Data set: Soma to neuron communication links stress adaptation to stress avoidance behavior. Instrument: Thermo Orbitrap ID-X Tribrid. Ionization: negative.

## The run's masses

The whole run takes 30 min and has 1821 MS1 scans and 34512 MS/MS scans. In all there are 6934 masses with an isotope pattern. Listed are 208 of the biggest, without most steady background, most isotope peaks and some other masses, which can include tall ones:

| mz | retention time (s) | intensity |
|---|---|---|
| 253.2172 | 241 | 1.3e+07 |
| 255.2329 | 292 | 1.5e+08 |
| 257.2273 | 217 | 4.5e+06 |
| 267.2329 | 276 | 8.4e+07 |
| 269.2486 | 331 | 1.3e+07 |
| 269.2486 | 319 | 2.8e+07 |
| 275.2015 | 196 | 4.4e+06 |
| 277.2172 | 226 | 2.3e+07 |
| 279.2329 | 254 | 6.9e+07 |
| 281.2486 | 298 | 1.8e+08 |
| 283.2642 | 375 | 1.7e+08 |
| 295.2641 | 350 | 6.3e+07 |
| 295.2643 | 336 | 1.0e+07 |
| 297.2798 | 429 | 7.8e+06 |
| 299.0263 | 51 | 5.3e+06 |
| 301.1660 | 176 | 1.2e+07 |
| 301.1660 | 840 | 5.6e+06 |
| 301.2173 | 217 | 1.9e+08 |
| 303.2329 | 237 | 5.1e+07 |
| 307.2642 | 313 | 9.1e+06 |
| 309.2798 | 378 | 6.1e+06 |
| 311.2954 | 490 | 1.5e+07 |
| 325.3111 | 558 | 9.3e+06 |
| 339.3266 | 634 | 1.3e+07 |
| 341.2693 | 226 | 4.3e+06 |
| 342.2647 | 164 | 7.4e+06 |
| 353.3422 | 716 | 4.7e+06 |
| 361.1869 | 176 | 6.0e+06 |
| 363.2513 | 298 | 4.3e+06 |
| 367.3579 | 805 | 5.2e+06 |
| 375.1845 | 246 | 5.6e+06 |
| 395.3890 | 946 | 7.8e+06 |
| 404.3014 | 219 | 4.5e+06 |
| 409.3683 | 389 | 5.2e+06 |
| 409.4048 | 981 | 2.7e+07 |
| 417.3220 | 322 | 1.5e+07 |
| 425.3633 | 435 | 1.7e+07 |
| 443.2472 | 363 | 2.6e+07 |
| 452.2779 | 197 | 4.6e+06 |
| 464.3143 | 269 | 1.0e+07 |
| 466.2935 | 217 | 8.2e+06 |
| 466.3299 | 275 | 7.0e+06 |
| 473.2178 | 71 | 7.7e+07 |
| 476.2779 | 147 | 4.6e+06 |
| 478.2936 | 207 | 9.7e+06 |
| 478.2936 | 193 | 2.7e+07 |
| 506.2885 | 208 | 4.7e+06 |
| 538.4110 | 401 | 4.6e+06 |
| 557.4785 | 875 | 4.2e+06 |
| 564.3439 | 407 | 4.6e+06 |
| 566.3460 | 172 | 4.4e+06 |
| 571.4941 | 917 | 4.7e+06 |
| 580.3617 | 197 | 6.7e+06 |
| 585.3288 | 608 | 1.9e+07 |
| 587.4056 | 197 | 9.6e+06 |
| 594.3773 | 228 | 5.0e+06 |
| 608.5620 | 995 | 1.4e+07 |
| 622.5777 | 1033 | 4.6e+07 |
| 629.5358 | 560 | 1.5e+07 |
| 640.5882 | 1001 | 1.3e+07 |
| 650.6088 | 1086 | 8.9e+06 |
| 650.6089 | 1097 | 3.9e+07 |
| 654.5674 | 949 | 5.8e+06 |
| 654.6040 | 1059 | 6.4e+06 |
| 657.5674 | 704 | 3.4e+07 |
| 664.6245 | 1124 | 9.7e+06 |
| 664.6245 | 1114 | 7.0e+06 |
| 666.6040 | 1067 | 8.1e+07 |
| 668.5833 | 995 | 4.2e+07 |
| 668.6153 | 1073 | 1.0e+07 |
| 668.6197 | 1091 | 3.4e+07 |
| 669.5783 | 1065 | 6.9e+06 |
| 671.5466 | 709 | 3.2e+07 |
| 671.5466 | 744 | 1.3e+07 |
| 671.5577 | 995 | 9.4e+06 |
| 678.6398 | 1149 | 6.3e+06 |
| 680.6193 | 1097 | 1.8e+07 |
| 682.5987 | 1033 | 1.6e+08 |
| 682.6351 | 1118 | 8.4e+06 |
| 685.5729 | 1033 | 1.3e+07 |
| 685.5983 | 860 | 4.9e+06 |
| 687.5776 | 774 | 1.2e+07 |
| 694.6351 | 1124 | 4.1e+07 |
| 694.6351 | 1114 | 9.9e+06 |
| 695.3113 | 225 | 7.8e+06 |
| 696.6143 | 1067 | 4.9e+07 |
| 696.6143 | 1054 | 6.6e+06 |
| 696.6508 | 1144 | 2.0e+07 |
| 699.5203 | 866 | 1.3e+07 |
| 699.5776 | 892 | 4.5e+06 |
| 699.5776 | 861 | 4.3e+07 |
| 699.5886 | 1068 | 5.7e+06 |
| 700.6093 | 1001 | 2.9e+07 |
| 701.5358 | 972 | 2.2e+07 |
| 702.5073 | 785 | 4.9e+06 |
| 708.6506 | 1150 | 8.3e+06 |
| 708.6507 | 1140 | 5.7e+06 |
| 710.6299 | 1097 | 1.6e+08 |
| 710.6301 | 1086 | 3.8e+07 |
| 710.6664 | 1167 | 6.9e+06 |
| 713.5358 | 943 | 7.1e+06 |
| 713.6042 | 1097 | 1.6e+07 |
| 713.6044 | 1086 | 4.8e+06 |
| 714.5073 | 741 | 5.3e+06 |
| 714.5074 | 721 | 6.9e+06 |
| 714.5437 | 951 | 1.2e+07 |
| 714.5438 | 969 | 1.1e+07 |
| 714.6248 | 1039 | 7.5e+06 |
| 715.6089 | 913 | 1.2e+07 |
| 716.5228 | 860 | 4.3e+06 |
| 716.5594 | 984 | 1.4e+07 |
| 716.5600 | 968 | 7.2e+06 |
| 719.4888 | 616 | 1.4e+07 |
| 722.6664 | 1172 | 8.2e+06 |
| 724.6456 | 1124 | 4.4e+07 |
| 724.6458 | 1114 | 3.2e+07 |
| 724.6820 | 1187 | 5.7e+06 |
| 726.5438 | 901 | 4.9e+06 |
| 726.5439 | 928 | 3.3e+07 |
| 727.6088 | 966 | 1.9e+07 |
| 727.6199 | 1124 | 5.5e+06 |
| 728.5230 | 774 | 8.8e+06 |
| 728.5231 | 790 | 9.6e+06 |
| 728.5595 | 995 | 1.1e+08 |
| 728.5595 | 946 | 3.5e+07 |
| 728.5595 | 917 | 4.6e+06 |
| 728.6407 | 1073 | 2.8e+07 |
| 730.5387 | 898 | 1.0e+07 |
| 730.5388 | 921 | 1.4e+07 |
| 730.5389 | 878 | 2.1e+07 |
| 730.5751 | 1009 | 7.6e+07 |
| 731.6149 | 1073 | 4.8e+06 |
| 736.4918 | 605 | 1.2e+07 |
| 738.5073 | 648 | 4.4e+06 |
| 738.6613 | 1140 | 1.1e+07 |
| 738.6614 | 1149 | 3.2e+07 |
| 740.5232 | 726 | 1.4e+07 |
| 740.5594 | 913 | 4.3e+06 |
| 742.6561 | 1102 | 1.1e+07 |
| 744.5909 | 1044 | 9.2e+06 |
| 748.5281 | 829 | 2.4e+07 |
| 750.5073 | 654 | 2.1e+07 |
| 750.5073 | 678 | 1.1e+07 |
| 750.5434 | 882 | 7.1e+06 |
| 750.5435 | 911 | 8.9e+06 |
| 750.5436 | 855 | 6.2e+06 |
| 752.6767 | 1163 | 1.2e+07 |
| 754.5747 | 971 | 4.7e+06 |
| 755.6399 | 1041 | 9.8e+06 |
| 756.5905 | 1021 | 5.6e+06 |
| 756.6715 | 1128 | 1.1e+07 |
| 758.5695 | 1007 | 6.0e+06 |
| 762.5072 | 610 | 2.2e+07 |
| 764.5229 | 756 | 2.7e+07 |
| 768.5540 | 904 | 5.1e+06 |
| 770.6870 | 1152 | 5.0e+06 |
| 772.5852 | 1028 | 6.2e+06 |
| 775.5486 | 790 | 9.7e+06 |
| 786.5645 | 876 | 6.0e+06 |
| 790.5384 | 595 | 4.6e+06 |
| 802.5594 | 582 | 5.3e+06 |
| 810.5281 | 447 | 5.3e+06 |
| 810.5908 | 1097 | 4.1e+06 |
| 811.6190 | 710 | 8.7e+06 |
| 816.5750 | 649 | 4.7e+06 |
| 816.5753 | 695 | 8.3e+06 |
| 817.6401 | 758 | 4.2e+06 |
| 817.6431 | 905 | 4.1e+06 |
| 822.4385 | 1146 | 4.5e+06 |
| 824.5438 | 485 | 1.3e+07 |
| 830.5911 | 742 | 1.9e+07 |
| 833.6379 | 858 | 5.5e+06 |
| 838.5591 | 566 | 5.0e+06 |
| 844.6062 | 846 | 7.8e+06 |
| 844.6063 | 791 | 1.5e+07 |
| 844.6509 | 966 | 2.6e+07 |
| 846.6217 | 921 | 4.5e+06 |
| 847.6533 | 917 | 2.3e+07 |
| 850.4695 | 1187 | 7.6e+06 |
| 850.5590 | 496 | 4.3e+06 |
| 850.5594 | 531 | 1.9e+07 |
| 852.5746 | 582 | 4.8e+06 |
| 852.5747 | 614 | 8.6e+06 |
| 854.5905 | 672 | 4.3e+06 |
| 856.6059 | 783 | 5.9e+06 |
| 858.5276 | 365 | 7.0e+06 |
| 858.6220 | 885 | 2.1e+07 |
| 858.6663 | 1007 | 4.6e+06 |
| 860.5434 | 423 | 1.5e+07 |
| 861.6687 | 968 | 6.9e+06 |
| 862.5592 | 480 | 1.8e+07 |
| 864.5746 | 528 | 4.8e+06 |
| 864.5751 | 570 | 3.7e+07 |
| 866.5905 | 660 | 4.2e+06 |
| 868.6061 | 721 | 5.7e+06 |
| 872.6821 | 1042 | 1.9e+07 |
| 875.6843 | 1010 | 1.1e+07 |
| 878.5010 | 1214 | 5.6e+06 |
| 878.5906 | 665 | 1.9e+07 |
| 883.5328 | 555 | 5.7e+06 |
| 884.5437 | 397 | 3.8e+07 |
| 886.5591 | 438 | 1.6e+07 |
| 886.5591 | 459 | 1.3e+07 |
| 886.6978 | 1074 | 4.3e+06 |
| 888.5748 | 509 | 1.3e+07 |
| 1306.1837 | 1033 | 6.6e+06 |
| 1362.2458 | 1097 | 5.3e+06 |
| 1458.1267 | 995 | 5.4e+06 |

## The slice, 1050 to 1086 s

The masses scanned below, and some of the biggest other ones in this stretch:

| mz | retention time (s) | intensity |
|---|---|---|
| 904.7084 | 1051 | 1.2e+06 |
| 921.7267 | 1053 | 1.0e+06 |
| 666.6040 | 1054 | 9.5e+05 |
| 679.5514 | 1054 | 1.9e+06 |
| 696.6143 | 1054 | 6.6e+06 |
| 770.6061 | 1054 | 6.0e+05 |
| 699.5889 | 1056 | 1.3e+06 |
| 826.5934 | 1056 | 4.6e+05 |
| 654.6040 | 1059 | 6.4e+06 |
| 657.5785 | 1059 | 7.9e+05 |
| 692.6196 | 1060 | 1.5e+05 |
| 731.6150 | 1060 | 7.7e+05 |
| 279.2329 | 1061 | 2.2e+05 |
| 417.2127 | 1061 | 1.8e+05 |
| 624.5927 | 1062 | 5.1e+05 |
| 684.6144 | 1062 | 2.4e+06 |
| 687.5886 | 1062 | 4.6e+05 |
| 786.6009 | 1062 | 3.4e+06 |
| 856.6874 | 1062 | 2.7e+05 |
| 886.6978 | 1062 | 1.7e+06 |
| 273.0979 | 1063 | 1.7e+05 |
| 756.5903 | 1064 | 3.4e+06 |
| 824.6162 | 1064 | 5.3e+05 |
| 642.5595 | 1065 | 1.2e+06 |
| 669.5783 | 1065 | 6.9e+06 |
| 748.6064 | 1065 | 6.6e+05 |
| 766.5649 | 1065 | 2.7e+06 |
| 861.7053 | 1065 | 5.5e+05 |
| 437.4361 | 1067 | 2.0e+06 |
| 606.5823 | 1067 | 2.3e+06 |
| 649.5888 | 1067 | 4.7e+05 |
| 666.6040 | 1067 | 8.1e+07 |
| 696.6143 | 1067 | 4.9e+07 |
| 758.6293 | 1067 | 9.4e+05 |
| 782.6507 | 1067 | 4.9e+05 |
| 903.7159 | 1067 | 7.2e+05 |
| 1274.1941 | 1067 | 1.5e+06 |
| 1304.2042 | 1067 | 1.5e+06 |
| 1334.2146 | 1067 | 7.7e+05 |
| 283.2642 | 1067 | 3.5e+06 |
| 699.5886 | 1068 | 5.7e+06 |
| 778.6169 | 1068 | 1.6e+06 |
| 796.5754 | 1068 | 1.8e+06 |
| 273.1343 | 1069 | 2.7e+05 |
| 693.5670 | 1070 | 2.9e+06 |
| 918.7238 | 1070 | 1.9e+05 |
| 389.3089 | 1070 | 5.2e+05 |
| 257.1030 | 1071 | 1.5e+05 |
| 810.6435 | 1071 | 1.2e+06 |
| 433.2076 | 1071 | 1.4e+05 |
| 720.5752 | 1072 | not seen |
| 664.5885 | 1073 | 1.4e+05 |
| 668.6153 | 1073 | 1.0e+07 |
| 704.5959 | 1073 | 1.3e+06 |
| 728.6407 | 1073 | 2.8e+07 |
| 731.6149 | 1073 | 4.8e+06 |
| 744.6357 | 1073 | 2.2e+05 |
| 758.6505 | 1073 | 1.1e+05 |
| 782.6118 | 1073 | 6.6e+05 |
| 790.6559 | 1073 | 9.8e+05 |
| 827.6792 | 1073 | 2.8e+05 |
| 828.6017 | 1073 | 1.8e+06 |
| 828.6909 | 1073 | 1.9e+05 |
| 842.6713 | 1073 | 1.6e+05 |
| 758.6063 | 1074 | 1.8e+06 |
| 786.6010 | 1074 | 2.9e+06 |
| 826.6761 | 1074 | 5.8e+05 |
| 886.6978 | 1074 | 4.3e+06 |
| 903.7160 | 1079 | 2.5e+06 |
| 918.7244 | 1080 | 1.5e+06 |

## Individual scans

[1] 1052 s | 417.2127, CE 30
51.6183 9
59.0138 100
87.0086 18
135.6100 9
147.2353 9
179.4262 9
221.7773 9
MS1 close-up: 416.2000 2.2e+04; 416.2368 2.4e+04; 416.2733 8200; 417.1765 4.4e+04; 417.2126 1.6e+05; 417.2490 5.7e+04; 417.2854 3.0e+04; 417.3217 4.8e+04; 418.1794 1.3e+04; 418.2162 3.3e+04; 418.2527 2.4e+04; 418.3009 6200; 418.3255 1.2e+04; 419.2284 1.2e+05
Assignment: The ion is C20H33O9-. The spectrum may be mixed.
Peak assignments:
87.0086 C3H3O3-
59.0138 C2H3O2-

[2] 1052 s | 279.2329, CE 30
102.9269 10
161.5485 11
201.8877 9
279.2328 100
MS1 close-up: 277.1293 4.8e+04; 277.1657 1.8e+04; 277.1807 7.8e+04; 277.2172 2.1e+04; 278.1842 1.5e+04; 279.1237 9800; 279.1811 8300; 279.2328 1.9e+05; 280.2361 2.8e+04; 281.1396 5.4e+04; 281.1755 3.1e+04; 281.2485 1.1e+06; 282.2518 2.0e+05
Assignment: The ion is C18H31O2-. Possibly formed in the source.

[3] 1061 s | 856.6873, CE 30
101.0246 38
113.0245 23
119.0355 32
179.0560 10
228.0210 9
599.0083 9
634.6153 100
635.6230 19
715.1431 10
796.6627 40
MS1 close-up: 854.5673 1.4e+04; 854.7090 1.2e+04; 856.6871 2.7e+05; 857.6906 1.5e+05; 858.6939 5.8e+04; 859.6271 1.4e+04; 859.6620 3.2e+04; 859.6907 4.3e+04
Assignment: C49H94NO10-; most likely C47H91NO8 as [M+CH3COO]-. No structure assigned. Likely class: Sphingolipids.
Peak assignments:
634.6153 C41H80NO3-
179.0560 C6H11O6-
119.0355 C4H7O4-
113.0245 C5H5O3-
101.0246 C4H5O3-

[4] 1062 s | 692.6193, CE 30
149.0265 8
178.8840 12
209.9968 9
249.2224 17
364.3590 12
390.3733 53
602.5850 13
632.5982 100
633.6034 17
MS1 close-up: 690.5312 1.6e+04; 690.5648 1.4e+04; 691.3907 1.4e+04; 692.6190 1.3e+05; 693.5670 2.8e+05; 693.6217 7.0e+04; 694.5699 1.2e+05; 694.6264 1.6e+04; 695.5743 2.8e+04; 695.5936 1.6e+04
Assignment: C43H82NO5-; most likely C41H79NO3 as [M+CH3COO]-. No structure assigned. Likely class: Sphingolipids.
Peak assignments:
632.5982 C41H78NO3- (C2H4O2 lost)
390.3733 C26H48NO-
364.3590 C24H46NO-
249.2224 C17H29O-

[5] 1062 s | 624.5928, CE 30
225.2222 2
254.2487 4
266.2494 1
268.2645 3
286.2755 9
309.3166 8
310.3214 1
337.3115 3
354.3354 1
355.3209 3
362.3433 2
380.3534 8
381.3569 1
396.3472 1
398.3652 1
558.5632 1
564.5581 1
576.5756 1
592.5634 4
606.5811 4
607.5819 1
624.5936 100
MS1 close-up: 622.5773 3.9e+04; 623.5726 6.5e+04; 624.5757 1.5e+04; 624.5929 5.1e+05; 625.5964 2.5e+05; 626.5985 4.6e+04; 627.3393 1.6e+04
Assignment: The ion is C39H78NO4-. Likely class: Sphingolipids.
Peak assignments:
624.5936 precursor
558.5632 C38H72NO-
396.3472 C24H46NO3-
380.3534 C24H46NO2-
355.3209 C22H43O3-
337.3115 C22H41O2-
309.3166 C21H41O-
286.2755 C17H36NO2-
268.2645 C17H34NO-
266.2494 C17H32NO-
254.2487 C16H32NO-
225.2222 C15H29O-

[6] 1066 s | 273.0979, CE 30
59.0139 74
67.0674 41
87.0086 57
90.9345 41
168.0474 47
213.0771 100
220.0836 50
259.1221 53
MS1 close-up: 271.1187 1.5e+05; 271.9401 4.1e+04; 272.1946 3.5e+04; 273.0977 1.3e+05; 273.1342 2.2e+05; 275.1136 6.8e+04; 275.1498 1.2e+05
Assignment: Ion formula probably C12H17O7-. The spectrum may be mixed.

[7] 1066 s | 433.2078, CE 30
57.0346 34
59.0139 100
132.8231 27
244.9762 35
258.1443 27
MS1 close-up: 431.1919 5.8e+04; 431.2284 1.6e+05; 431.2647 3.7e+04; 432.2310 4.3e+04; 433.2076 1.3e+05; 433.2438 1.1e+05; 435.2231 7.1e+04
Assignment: The ion is C20H33O10-. A better scan would help confirm this.
Peak assignments:
59.0139 C2H3O2-
57.0346 C3H5O-

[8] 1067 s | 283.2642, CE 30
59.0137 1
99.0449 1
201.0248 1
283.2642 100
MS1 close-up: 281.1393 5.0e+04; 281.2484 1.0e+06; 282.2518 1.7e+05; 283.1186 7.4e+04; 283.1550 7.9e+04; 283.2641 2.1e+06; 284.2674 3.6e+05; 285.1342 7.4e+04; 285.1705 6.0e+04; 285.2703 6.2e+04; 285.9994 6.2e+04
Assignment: Ion formula probably C18H35O2-. Possibly formed in the source.
Peak assignments:
283.2642 precursor
99.0449 C5H7O2- (C13H28 lost)
59.0137 C2H3O2-

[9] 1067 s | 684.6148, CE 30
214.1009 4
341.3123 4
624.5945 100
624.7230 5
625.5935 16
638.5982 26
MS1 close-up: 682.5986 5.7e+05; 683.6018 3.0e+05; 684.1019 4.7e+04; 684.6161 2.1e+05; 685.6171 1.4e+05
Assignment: Tentatively the lipid Cer 39:0;O3 (C39H79NO4, [M+CH3COO]-). A better scan would help confirm this.
Peak assignments:
624.5945 C39H78NO4- (C2H4O2 lost)

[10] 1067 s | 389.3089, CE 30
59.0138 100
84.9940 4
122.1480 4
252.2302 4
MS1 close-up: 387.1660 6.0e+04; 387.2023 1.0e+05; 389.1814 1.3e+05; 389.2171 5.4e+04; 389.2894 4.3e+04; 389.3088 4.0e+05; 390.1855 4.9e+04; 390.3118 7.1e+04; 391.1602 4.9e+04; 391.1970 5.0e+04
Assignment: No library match. Ranked ion formulas (unconfirmed): C22H45O3S-, score 0.13.

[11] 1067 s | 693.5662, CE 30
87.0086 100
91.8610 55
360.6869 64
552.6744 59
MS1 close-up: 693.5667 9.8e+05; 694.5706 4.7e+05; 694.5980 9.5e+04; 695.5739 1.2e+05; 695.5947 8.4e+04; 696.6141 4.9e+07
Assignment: Reads as inorganic or metal-containing ion.

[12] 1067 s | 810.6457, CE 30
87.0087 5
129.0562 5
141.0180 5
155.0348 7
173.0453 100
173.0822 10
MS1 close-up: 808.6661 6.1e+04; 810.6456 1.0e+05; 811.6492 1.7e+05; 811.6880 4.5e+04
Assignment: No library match. No confident formula.

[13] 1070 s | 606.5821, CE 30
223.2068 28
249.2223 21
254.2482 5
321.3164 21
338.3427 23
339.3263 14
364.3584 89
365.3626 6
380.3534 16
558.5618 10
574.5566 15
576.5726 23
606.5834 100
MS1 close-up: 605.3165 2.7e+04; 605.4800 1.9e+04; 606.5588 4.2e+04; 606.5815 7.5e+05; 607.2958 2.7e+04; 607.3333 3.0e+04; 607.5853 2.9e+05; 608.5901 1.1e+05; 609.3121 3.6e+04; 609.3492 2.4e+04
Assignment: The ion is C39H76NO3-. Likely class: Sphingolipids.
Peak assignments:
606.5834 precursor
576.5726 C38H74NO2- (CH2O lost)
574.5566 C38H72NO2- (CH4O lost)
558.5618 C38H72NO- (CH4O2 lost)
380.3534 C24H46NO2-
364.3584 C24H46NO-
339.3263 C22H43O2-
338.3427 C22H44NO-
321.3164 C22H41O-
254.2482 C16H32NO-
249.2223 C17H29O-
223.2068 C15H27O-

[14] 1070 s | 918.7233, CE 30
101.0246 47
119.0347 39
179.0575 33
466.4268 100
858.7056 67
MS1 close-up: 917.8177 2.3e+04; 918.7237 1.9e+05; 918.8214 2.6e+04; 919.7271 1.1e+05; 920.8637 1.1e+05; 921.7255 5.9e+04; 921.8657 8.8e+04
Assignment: C51H100NO12-; most likely C49H97NO10 as [M+CH3COO]-. No structure assigned.
Peak assignments:
858.7056 C49H96NO10- (C2H4O2 lost)
466.4268 C29H56NO3-
119.0347 C4H7O4-
101.0246 C4H5O3-

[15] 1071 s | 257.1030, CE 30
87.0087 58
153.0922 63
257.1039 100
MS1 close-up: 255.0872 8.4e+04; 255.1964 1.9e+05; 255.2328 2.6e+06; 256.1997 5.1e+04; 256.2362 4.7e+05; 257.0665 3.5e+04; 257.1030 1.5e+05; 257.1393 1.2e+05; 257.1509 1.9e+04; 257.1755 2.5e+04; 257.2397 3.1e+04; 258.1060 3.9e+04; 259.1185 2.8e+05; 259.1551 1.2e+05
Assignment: The ion is C12H17O6-.
Peak assignments:
257.1039 precursor
153.0922 C9H13O2- (C3H4O4 lost)
87.0087 C3H3O3- (C9H14O3 lost)

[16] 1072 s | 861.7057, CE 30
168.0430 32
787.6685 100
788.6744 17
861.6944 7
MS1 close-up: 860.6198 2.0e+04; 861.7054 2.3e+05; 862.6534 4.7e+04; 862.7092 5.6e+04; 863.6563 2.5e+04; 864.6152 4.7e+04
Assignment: Lipid SM 41:0;O2 (C46H95N2O6P, [M+CH3COO]-); chains and positions are not fixed.
Peak assignments:
787.6685 C45H92N2O6P- (C3H6O2 lost)
168.0430 C4H11NO4P-

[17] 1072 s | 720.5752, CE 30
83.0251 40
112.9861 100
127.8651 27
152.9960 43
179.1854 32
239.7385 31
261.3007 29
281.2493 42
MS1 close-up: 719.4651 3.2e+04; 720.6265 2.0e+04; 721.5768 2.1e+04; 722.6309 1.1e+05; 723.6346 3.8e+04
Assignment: Lipid Cer 39:1;O2 (C39H77NO3, [M+CF3COO]-); chains and positions are not fixed. Another ion of the same compound would help confirm this.
Peak assignments:
281.2493 C18H33O2-
112.9861 C2F3O2-

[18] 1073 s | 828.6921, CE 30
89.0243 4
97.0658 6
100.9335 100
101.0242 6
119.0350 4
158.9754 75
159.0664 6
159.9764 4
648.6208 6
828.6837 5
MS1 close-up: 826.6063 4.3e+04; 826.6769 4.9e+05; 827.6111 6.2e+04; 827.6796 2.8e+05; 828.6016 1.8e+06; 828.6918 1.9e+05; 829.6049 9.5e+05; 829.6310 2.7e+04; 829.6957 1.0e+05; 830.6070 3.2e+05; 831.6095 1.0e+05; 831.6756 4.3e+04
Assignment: Ion formula probably C48H94NO9-. Some main peaks are unassigned, so the spectrum may be mixed. The spectrum may be mixed.

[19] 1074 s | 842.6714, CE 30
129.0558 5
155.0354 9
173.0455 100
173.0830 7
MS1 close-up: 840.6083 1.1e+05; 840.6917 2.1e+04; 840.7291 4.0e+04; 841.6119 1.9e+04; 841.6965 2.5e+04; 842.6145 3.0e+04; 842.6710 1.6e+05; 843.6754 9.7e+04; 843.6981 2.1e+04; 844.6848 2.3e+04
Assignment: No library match. No confident formula.

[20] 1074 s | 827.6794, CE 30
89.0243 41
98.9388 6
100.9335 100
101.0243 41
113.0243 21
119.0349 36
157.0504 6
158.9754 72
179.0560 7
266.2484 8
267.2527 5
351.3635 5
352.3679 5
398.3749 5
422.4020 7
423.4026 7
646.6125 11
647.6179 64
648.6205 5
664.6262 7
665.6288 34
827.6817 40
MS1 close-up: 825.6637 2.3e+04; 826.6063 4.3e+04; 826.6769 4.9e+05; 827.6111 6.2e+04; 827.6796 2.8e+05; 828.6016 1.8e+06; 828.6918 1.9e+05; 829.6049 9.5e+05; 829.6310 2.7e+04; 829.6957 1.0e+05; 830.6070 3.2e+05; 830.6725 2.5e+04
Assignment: Ion formula probably C48H92NO9-. The selected precursor is its M+1 isotope peak.

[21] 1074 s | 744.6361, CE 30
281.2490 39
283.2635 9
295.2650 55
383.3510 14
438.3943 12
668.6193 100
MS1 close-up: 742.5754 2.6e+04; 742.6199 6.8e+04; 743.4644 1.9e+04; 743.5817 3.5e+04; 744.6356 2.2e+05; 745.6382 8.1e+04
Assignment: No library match. Ranked ion formulas (unconfirmed): C43H86NO8-, score 0.85. Under C43H86NO8-: fragments: 668.6193 C41H82NO5-, 438.3943 C27H52NO3-, 295.2650 C19H35O2-, 283.2635 C18H35O2-, 281.2490 C18H33O2-.

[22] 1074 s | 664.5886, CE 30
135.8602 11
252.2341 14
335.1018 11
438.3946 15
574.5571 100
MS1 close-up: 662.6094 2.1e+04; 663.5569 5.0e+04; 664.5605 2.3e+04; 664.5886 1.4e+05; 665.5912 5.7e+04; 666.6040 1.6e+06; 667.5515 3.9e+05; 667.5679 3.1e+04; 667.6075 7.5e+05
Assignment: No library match. Ranked ion formulas (unconfirmed): C41H78NO5-, score 0.80. Under C41H78NO5-: fragments: 574.5571 C38H72NO2-, 438.3946 C27H52NO3-, 252.2341 C16H30NO-.

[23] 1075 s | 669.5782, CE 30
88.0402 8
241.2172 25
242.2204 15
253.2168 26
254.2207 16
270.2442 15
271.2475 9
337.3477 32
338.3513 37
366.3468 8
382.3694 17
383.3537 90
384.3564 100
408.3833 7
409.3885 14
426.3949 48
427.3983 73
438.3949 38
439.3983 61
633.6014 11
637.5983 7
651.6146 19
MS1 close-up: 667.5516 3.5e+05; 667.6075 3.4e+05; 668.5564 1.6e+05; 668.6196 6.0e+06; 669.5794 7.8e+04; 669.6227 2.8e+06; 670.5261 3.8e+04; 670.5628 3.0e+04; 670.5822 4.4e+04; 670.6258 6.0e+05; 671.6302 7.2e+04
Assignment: Elutes with scan 13, and the two masses fit one molecule, C39H77NO3, as [M-H]- there and [M+NO3]- here. Without that clue: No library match. No confident formula. The spectrum may be mixed.

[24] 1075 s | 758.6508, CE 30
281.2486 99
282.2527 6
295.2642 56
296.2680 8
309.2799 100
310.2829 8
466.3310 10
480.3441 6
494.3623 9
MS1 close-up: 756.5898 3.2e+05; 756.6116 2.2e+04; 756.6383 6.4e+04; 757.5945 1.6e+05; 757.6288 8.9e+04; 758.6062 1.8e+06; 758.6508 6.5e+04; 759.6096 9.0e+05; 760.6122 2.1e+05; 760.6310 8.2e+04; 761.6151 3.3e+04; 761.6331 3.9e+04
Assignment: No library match. Ranked ion formulas (unconfirmed): C44H88NO8-, score 0.91. Top candidate: [M+CH3COO]- of C42H85NO6. Under C44H88NO8-: fragments: 309.2799 C20H37O2-, 295.2642 C19H35O2-, 281.2486 C18H33O2-. The spectrum may be mixed.

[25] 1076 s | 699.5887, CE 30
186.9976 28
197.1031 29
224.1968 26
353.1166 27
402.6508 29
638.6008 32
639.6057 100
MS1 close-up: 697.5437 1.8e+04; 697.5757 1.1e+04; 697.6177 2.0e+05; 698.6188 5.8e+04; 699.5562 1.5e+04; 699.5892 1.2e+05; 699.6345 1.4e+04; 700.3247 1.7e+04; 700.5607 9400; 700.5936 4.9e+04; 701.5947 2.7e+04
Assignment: Reads as inorganic or metal-containing ion. A better scan would help confirm this.

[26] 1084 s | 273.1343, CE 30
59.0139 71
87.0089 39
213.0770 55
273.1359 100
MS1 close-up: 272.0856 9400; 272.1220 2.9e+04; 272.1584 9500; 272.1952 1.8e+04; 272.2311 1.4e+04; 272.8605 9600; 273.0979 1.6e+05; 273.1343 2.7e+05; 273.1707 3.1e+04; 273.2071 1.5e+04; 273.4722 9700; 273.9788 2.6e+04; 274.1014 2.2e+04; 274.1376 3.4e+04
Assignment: The ion is C13H21O6-.
Peak assignments:
273.1359 precursor
213.0770 C10H13O5- (C3H8O lost)
87.0089 C3H3O3- (C10H18O3 lost)
59.0139 C2H3O2-

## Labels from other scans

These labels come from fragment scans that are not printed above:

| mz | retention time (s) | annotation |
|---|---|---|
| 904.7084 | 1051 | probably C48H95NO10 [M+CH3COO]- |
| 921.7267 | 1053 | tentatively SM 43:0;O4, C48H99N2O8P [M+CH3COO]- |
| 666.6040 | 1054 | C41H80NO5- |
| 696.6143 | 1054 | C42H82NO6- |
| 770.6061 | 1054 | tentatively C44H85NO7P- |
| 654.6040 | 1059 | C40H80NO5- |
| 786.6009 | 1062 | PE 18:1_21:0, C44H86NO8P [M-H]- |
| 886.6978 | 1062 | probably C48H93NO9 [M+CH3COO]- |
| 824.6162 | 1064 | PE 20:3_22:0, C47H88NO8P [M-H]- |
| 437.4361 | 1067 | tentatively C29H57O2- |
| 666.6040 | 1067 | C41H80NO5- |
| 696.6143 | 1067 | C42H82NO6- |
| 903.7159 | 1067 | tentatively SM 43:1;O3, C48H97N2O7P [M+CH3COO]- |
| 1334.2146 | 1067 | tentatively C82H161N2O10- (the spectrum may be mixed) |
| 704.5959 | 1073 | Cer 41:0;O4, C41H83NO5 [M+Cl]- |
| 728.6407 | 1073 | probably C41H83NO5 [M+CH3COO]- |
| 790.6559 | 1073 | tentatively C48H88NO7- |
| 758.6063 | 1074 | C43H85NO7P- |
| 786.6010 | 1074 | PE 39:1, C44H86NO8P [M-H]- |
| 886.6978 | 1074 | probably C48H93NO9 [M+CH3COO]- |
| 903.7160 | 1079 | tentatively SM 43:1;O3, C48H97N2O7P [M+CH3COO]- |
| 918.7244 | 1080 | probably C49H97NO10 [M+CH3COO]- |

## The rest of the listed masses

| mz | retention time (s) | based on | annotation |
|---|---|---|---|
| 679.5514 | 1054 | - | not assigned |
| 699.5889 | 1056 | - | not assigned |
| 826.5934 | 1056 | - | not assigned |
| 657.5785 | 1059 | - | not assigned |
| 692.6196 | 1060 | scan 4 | probably C41H79NO3 [M+CH3COO]- |
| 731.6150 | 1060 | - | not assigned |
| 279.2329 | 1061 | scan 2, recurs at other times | probably C18H31O2- (perhaps background, or a peak's tail) |
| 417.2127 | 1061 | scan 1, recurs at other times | C20H33O9- (the spectrum may be mixed) (perhaps background, or a peak's tail) |
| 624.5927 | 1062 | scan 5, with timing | probably [M-H]- of the molecule that gives 684.6144 (tentatively Cer 39:0;O3) |
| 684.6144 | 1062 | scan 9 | tentatively Cer 39:0;O3, C39H79NO4 [M+CH3COO]- |
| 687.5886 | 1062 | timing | probably [M+NO3]- of the molecule that gives 684.6144 (tentatively Cer 39:0;O3) |
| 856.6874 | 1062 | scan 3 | probably C47H91NO8 [M+CH3COO]- |
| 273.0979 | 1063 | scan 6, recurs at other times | tentatively C12H17O7- (the spectrum may be mixed) (perhaps background, or a peak's tail) |
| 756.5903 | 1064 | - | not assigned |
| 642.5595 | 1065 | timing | probably [M+Cl]- of the molecule that gives 606.5823 (C39H77NO3) |
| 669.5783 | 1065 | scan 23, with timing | probably [M+NO3]- of the molecule that gives 606.5823 (C39H77NO3) |
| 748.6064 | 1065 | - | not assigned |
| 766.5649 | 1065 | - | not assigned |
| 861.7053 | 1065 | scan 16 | SM 41:0;O2, C46H95N2O6P [M+CH3COO]- |
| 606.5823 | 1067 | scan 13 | C39H76NO3-, which with 642.5595 and 669.5783 fits [M-H]- of C39H77NO3 |
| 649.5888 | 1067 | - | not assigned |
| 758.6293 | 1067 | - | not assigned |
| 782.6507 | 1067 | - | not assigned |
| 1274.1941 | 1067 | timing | probably [2M-H]- of the molecule that gives 696.6143 (C40H79NO4) |
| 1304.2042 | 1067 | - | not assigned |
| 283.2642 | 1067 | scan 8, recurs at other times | tentatively C18H35O2- (perhaps background, or a peak's tail) |
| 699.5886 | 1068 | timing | probably [M+NO3]- of the molecule that gives 696.6143 (C40H79NO4) |
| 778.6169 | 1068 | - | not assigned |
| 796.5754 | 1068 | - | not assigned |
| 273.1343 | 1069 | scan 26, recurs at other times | C13H21O6- (perhaps background, or a peak's tail) |
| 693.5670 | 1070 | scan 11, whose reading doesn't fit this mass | not assigned |
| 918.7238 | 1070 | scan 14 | probably C49H97NO10 [M+CH3COO]- |
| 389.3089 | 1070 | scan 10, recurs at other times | not assigned (perhaps background, or a peak's tail) |
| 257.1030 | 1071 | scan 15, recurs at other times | C12H17O6- (perhaps background, or a peak's tail) |
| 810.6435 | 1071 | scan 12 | not assigned |
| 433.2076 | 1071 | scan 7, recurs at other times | probably C20H33O10- (perhaps background, or a peak's tail) |
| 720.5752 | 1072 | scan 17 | likely Cer 39:1;O2, C39H77NO3 [M+CF3COO]- (not in the survey scan, so doubtful) |
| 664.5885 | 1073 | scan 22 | not assigned |
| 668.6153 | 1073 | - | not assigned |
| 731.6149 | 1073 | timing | probably [M+NO3]- of the molecule that gives 704.5959 (Cer 41:0;O4) |
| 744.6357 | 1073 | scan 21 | not assigned |
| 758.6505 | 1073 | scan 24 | not assigned |
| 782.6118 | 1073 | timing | probably [M+CF3COO]- of the molecule that gives 704.5959 (Cer 41:0;O4) |
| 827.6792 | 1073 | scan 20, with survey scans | probably an isotope peak of 826.6761 |
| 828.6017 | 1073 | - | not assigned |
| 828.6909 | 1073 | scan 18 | tentatively C48H94NO9- (the spectrum may be mixed) |
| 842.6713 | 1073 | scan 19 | not assigned |
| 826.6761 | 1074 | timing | probably [M-H]- of the molecule that gives 886.6978 (C48H93NO9) |

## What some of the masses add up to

- At 1062 s, 3 masses probably come from one molecule, tentatively Cer 39:0;O3 (C39H79NO4): 684.6144 [M+CH3COO]-, 624.5927 [M-H]- and 687.5886 [M+NO3]-.
- At 1067 s, 3 masses probably come from one molecule, C39H77NO3: 606.5823 [M-H]-, 642.5595 [M+Cl]- and 669.5783 [M+NO3]-.
- At 1067 s, 3 masses probably come from one molecule, C40H79NO4: 696.6143 [M+CH3COO]-, 699.5886 [M+NO3]- and 1274.1941 [2M-H]-.
- At 1073 s, 3 masses probably come from one molecule, Cer 41:0;O4 (C41H83NO5): 704.5959 [M+Cl]-, 731.6149 [M+NO3]- and 782.6118 [M+CF3COO]-.
- At 1074 s, 2 masses probably come from one molecule, C48H93NO9: 886.6978 [M+CH3COO]- and 826.6761 [M-H]-.